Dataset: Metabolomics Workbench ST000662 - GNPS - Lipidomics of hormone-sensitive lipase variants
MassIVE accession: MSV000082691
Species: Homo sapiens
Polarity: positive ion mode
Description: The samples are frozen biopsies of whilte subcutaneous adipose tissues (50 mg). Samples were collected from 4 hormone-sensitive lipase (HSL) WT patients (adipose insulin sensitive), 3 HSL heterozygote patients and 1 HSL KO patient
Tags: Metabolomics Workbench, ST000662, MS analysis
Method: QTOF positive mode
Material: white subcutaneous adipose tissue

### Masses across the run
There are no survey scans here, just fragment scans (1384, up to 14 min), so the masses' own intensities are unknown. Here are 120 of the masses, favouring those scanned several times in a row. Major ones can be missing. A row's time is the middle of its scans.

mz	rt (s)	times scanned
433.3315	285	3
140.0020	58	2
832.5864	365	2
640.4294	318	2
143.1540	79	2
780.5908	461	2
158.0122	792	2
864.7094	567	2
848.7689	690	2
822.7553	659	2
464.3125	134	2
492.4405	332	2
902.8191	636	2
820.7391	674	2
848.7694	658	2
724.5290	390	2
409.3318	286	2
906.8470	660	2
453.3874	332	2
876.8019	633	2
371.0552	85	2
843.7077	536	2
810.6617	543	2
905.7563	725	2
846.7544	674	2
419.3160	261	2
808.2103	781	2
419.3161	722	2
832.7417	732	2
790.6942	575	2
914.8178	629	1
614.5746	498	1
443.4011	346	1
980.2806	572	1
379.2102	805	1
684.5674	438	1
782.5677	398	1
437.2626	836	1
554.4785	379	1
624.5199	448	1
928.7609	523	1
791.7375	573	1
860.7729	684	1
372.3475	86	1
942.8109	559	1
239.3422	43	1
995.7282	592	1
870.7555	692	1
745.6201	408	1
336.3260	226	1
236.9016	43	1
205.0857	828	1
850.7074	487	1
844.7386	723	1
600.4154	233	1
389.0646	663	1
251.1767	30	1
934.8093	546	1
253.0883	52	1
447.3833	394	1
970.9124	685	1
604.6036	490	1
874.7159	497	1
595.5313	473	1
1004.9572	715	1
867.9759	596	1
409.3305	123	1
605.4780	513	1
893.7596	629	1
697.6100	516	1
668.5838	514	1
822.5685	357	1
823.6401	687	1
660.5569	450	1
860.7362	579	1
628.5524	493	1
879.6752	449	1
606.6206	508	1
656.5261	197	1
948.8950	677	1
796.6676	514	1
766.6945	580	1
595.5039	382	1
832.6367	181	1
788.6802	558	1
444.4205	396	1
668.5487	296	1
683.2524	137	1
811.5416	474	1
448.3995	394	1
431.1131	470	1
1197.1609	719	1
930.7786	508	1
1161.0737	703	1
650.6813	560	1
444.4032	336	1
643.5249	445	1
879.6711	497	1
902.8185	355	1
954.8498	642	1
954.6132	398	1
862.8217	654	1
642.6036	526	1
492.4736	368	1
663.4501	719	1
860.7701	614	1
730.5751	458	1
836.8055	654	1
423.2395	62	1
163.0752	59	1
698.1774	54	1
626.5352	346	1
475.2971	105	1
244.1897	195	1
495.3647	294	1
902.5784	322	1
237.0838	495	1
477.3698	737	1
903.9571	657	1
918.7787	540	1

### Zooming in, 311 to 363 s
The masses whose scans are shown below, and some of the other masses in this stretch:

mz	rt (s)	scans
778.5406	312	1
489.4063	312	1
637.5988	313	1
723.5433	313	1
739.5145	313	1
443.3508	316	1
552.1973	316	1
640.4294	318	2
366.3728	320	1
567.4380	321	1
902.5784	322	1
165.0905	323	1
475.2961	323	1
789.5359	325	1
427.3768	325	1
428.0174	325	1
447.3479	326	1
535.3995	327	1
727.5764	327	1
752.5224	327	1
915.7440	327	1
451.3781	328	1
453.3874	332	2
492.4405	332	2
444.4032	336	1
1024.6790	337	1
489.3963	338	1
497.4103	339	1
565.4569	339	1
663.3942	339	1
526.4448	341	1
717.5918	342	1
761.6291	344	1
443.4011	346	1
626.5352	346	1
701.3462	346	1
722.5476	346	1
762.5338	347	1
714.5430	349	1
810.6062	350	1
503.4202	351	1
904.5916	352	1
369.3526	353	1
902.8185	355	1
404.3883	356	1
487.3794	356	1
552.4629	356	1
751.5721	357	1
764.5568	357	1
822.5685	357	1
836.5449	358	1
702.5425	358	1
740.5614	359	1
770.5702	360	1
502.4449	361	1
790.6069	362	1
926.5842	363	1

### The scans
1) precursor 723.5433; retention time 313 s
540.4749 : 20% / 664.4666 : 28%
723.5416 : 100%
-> Tentatively the lipid SM 34:2;O2 (C39H77N2O6P, [M+Na]+). (p = 0.55).
Peak formulas, by exact mass: 723.5416 C39H77N2NaO6P+ (precursor) | 664.4666 C36H68NNaO6P+ loss of C3H9N

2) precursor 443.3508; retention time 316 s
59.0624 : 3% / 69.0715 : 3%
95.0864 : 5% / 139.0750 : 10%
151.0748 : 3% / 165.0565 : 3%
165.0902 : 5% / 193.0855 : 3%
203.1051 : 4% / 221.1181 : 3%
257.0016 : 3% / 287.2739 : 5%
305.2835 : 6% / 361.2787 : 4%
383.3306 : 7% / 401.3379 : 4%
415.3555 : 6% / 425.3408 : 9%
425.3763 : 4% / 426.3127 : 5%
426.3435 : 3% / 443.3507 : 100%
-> Losses from the precursor: H2O to 425.3408, CO to 415.3555, C2H4O2 to 383.3306. Tentative formulas, best first: C29H47O3+ 0.90; C27H48NaO3+ 0.08. If C29H47O3+: peaks explained: 425.3408 C29H45O2+, 415.3555 C28H47O2+, 383.3306 C27H43O+, 305.2835 C21H37O+, 287.2739 C21H35+, 221.1181 C13H17O3+, 193.0855 C11H13O3+, 165.0902 C10H13O2+, 151.0748 C9H11O2+, 139.0750 C8H11O2+, 95.0864 C7H11+. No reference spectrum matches.

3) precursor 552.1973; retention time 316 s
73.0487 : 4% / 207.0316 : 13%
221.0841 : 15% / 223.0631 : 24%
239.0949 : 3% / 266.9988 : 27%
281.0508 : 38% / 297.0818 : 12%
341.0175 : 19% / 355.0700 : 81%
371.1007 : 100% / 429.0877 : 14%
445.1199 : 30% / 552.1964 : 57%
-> No formula scored well. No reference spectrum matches. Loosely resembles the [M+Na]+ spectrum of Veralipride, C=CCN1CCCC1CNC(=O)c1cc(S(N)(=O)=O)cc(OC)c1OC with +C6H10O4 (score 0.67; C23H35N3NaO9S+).

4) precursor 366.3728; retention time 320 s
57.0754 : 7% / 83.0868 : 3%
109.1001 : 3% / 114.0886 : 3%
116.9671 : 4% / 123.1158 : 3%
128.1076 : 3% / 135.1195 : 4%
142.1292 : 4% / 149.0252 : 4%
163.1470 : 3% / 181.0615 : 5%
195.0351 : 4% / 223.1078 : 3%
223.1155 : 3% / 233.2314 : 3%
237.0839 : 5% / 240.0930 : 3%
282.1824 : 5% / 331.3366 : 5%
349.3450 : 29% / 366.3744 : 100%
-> Best ion formula, uncertain: C24H48NO+.

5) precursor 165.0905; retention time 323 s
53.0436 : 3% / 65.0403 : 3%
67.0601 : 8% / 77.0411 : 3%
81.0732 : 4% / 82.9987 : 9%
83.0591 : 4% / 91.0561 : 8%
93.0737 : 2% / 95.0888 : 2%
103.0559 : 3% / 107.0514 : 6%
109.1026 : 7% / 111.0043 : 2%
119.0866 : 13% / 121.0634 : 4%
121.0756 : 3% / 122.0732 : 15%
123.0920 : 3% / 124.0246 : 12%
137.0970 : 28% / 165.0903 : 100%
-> Best ion formula, uncertain: C10H13O2+. May be an in-source fragment.

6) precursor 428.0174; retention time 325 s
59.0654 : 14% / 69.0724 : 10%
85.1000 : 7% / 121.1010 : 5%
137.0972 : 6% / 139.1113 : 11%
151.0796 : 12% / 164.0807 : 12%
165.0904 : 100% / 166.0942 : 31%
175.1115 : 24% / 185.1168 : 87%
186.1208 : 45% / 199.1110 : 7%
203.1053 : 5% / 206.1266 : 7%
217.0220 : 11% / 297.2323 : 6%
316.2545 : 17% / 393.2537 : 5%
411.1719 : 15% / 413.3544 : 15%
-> Low-mass fragments fit 137.0972 C9H13O+, 121.1010 C9H13+. No formula scored well. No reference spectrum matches.

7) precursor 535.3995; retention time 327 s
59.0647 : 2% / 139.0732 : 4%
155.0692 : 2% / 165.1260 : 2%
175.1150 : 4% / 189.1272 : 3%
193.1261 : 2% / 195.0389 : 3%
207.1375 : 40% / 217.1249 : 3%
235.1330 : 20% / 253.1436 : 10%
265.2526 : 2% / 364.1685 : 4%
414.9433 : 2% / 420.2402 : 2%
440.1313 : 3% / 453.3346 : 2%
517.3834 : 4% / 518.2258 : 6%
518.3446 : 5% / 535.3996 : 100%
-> Best ion formula, uncertain: C32H55O6+. (p = 0.88).
Peak formulas, by exact mass: 535.3996 C32H55O6+ (precursor) | 453.3346 C30H45O3+ | 265.2526 C18H33O+ | 253.1436 C14H21O4+ | 235.1330 C14H19O3+ | 207.1375 C13H19O2+ | 189.1272 C13H17O+

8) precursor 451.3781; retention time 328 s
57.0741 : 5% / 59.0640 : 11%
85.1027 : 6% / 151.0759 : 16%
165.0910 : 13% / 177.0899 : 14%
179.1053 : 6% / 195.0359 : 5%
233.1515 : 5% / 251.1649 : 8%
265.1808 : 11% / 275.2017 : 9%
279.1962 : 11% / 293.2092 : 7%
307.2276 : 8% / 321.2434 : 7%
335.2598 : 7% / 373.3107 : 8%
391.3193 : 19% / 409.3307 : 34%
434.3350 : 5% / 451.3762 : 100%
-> Losses from the precursor: C3H6 to 409.3307. Tentative formulas, best first: C28H51O4+ 0.69. Top candidate: [M+H]+ of C28H50O4. If C28H51O4+: fragment formulas: 409.3307 C25H45O4+, 391.3193 C25H43O3+, 373.3107 C25H41O2+, 335.2598 C21H35O3+, 321.2434 C20H33O3+, 307.2276 C19H31O3+, 279.1962 C17H27O3+, 265.1808 C16H25O3+, 251.1649 C15H23O3+, 177.0899 C11H13O2+, 165.0910 C10H13O2+, 151.0759 C9H11O2+. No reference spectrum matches.

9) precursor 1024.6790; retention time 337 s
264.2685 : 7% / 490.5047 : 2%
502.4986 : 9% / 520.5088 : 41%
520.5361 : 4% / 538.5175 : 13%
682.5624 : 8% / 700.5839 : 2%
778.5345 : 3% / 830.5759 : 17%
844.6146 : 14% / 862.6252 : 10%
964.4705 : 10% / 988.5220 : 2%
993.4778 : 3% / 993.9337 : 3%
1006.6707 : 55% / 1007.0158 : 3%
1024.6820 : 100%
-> Likely formula C52H97NO18 ([M+H]+, ion C52H98NO18+). (p = 0.96).
Chance of each structure for C52H97NO18 [M+H]+: CCCCCCCCCCCCCC=CC(O)C(COC1OC(CO)C(OC2OC(CO)C(OC3OC(CO)C(O)C(O)C3O)C(O)C2O)C(O)C1O)NC(=O)CCCCCCCCCCCCCCC: 0.27 | iGb3Cer d18:1/16:0, CCCCCCCCCCCCCC=CC(O)C(COC1OC(CO)C(OC2OC(CO)C(O)C(OC3OC(CO)C(O)C(O)C3O)C2O)C(O)C1O)NC(=O)CCCCCCCCCCCCCCC: 0.07 | CCCCCCCCCCCCCC=CC(O)C(COC1OC(COC2OC(COC3OC(CO)C(O)C(O)C3O)C(O)C(O)C2O)C(O)C(O)C1O)NC(=O)CCCCCCCCCCCCCCC: 0.04 | other: 0.62
Peak formulas, by exact mass: 1024.6820 C52H98NO18+ (precursor) | 1006.6707 C52H96NO17+ loss of H2O | 862.6252 C46H88NO13+ loss of C6H10O5 | 844.6146 C46H86NO12+ loss of C6H12O6 | 830.5759 C45H82O13+• | 778.5345 C40H76NO13+ | 682.5624 C40H76NO7+ | 502.4986 C34H64NO+ | 264.2685 C18H34N+

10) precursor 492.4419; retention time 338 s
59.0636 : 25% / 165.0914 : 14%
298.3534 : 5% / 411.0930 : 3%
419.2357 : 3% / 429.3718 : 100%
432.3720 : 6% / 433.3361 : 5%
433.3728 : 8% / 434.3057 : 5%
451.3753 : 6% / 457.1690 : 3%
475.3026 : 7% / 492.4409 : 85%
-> Best ion formula, uncertain: C31H58NO3+. (p = 0.66).
Peak formulas, by exact mass: 492.4409 C31H58NO3+ (precursor) | 429.3718 C29H49O2+ | 165.0914 C10H13O2+

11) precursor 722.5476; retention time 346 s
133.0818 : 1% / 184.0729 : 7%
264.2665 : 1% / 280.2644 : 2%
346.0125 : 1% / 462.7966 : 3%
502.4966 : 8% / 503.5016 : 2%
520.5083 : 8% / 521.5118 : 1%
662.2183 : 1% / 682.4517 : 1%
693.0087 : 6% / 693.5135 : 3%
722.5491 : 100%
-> Composition C40H78NNaO6P+; not identified further. Another ion of the same compound would help confirm this. (p = 0.97).
Peak formulas, by exact mass: 722.5491 C40H78NNaO6P+ (precursor) | 280.2644 C18H34NO+ | 264.2665 C16H35NNa+

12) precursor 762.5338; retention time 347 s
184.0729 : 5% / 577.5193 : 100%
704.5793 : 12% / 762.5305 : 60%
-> Composition C40H77NO10P+; not identified further. (p = 1.00).
Peak formulas, by exact mass: 762.5305 C40H77NO10P+ (precursor) | 577.5193 C37H69O4+ loss of C3H8NO6P | 184.0729 C5H15NO4P+

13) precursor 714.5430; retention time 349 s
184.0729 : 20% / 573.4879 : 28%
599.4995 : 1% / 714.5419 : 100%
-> [M+H]+ of PC O-32:3, C40H76NO7P (rule-based lipid annotation). Only the total of carbons and double bonds is known.
Peak formulas, by exact mass: 714.5419 C40H77NO7P+ (precursor) | 573.4879 C37H65O4+ | 184.0729 C5H15NO4P+

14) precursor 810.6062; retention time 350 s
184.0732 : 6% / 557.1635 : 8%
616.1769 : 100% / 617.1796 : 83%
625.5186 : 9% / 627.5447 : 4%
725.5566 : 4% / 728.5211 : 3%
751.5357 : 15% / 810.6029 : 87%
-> Composition C46H85NO8P+; not identified further. Much of the strong signal is not assigned to this ion.

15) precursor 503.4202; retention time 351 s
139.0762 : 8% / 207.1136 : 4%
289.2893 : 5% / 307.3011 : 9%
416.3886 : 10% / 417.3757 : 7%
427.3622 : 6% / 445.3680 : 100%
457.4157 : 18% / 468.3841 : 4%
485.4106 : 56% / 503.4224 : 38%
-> Formula only (level 4): C31H54N2O3, [M+H]+.
Peak formulas, by exact mass: 503.4224 C31H55N2O3+ (precursor) | 485.4106 C31H53N2O2+ loss of H2O | 457.4157 C30H53N2O+ loss of CH2O2 | 445.3680 C29H49O3+ loss of C2H6N2 | 417.3757 C28H49O2+ loss of C3H6N2O | 416.3886 C28H50NO+ loss of C3H5NO2 | 307.3011 C21H39O+ loss of C10H16N2O2 | 289.2893 C21H37+ | 139.0762 C8H11O2+

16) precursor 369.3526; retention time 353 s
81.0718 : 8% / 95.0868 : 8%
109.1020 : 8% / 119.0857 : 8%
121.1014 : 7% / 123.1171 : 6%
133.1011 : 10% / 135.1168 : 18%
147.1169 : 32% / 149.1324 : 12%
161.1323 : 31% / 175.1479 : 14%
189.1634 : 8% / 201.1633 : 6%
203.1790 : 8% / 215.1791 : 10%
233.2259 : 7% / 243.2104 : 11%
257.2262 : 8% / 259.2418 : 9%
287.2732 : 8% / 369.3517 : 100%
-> Composition C27H45+; not identified further. (p = 1.00).
Peak formulas, by exact mass: 369.3517 C27H45+ (precursor) | 287.2732 C21H35+ loss of C6H10 | 259.2418 C19H31+ loss of C8H14 | 257.2262 C19H29+ loss of C8H16 | 243.2104 C18H27+ loss of C9H18 | 233.2259 C17H29+ loss of C10H16 | 215.1791 C16H23+ loss of C11H22 | 203.1790 C15H23+ loss of C12H22 | 201.1633 C15H21+ loss of C12H24 | 189.1634 C14H21+ loss of C13H24 | 175.1479 C13H19+ loss of C14H26 | 161.1323 C12H17+ | 149.1324 C11H17+ | 147.1169 C11H15+ | 135.1168 C10H15+ | 133.1011 C10H13+ | 123.1171 C9H15+ | 121.1014 C9H13+ | 119.0857 C9H11+ | 109.1020 C8H13+ | 95.0868 C7H11+

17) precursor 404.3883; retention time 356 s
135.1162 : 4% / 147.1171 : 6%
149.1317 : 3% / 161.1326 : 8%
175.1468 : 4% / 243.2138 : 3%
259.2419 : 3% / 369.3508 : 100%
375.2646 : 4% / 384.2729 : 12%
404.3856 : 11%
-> Composition C27H50NO+; not identified further. (p = 0.98).
Peak formulas, by exact mass: 404.3856 C27H50NO+ (precursor) | 369.3508 C27H45+ loss of H2O + NH3 | 161.1326 C12H17+ | 147.1171 C11H15+

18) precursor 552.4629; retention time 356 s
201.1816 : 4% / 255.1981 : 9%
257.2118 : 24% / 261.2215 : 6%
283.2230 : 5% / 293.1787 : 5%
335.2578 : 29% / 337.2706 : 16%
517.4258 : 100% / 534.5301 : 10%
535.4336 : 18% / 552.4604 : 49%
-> Fragments are those of a diacylglycerol. Mass fits DG 30:3, C33H58O5, as [M+NH4]+. Sum composition; the individual chains are not resolved.
Peak formulas, by exact mass: 552.4604 C33H62NO5+ (precursor) | 535.4336 C33H59O5+ loss of NH3 | 517.4258 C33H57O4+ loss of H2O + NH3 | 335.2578 C21H35O3+ | 261.2215 C18H29O+ | 257.2118 C15H29O3+

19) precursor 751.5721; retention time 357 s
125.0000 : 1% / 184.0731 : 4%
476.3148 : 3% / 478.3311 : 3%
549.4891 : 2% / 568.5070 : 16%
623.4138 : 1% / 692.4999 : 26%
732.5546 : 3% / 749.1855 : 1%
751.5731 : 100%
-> [M+Na]+ of SM 36:2;O2, C41H81N2O6P. (p = 0.94).
Peak formulas, by exact mass: 751.5731 C41H81N2NaO6P+ (precursor) | 692.4999 C38H72NNaO6P+ loss of C3H9N | 623.4138 C32H61N2NaO6P+ loss of C9H20 | 478.3311 C24H49NO6P+

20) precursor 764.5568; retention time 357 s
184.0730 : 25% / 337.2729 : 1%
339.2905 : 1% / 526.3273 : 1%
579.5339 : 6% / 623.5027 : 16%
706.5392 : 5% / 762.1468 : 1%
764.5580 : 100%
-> [M+H]+ of PC O-36:6, C44H78NO7P (rule-based lipid annotation).
Peak formulas, by exact mass: 764.5580 C44H79NO7P+ (precursor) | 579.5339 C37H71O4+ loss of C7H8NO3P | 184.0730 C5H15NO4P+

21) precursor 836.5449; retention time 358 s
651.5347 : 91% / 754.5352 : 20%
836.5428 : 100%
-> phosphatidylserine; PS 40:6; C46H78NO10P; [M+H]+.
Peak formulas, by exact mass: 836.5428 C46H79NO10P+ (precursor) | 754.5352 C42H77NO8P+ loss of C4H2O2

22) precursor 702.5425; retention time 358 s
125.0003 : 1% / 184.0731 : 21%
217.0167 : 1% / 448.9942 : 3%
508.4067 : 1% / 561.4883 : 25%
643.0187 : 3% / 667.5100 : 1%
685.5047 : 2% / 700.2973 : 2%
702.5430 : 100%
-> Composition C39H77NO7P+; not identified further. (p = 0.99). Class: Glycerophospholipids.
Peak formulas, by exact mass: 702.5430 C39H77NO7P+ (precursor) | 561.4883 C36H65O4+ | 184.0731 C5H15NO4P+ | 125.0003 C2H6O4P+

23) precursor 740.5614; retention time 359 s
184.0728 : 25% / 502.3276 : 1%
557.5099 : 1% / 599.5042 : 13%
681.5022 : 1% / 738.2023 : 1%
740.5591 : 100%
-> [M+H]+ of PC O-34:4, C42H78NO7P (rule-based lipid annotation).
Peak formulas, by exact mass: 740.5591 C42H79NO7P+ (precursor) | 599.5042 C39H67O4+ | 184.0728 C5H15NO4P+

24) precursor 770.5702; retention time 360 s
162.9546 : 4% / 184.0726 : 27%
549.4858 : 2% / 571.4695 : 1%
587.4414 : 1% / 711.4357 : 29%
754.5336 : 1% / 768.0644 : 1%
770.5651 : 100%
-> Precursor ion composition C43H81NO8P+; no structure assigned.
Peak formulas, by exact mass: 770.5651 C43H81NO8P+ (precursor) | 754.5336 C42H77NO8P+ loss of CH4 | 587.4414 C33H64O6P+ loss of C10H17NO2 | 571.4695 C37H63O4+ | 549.4858 C35H65O4+ | 184.0726 C5H15NO4P+

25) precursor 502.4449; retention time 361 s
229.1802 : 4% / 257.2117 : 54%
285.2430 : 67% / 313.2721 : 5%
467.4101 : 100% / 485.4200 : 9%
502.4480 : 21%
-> Fragments are those of a diacylglycerol. Mass fits DG 12:0_14:0, C29H56O5, as [M+NH4]+.
Peak formulas, by exact mass: 502.4480 C29H60NO5+ (precursor) | 485.4200 C29H57O5+ loss of NH3 | 467.4101 C29H55O4+ loss of H2O + NH3 | 313.2721 C19H37O3+ loss of C10H23NO2 | 285.2430 C17H33O3+ | 257.2117 C15H29O3+ | 229.1802 C13H25O3+

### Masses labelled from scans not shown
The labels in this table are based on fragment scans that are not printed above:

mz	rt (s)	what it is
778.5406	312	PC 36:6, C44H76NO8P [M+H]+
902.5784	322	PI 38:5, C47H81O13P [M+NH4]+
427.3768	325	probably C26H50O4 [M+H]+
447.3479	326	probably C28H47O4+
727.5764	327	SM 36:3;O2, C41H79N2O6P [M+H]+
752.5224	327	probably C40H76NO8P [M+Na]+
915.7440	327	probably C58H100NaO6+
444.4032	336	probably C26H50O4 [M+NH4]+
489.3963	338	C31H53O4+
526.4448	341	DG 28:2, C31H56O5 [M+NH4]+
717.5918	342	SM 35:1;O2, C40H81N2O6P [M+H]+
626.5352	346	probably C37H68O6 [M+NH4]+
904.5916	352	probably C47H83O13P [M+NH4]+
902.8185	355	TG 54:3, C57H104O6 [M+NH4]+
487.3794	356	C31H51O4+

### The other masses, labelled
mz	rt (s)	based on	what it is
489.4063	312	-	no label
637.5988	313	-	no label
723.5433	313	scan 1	tentatively SM 34:2;O2, C39H77N2O6P [M+Na]+
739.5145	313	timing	probably [M+K]+ of the molecule that gives 723.5433 (tentatively SM 34:2;O2)
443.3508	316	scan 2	no label
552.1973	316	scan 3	no label
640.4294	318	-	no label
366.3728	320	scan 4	tentatively C24H48NO+
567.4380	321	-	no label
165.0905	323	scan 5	tentatively C10H13O2+
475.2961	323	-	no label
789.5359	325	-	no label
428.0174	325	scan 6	no label
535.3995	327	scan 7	tentatively C32H55O6+
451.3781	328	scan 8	no label
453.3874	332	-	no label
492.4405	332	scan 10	tentatively C31H58NO3+
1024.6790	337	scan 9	probably C52H97NO18 [M+H]+
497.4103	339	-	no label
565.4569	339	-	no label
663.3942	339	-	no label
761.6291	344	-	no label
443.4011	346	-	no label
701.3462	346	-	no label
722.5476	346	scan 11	probably C40H78NNaO6P+
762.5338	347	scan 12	C40H77NO10P+
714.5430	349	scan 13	PC O-32:3, C40H76NO7P [M+H]+
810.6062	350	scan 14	probably C46H85NO8P+ (the spectrum may be mixed)
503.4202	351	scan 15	probably C31H54N2O3 [M+H]+
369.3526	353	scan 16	C27H45+
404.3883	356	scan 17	C27H50NO+
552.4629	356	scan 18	DG 30:3, C33H58O5 [M+NH4]+
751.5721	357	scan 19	SM 36:2;O2, C41H81N2O6P [M+Na]+
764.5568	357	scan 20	PC O-36:6, C44H78NO7P [M+H]+
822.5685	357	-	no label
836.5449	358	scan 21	PS 40:6, C46H78NO10P [M+H]+
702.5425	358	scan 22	C39H77NO7P+
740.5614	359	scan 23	PC O-34:4, C42H78NO7P [M+H]+
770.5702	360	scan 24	C43H81NO8P+
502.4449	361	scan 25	DG 12:0_14:0, C29H56O5 [M+NH4]+
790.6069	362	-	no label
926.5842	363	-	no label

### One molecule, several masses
- At 313 s, 2 masses probably come from one molecule, tentatively SM 34:2;O2 (C39H77N2O6P): 723.5433 [M+Na]+ and 739.5145 [M+K]+.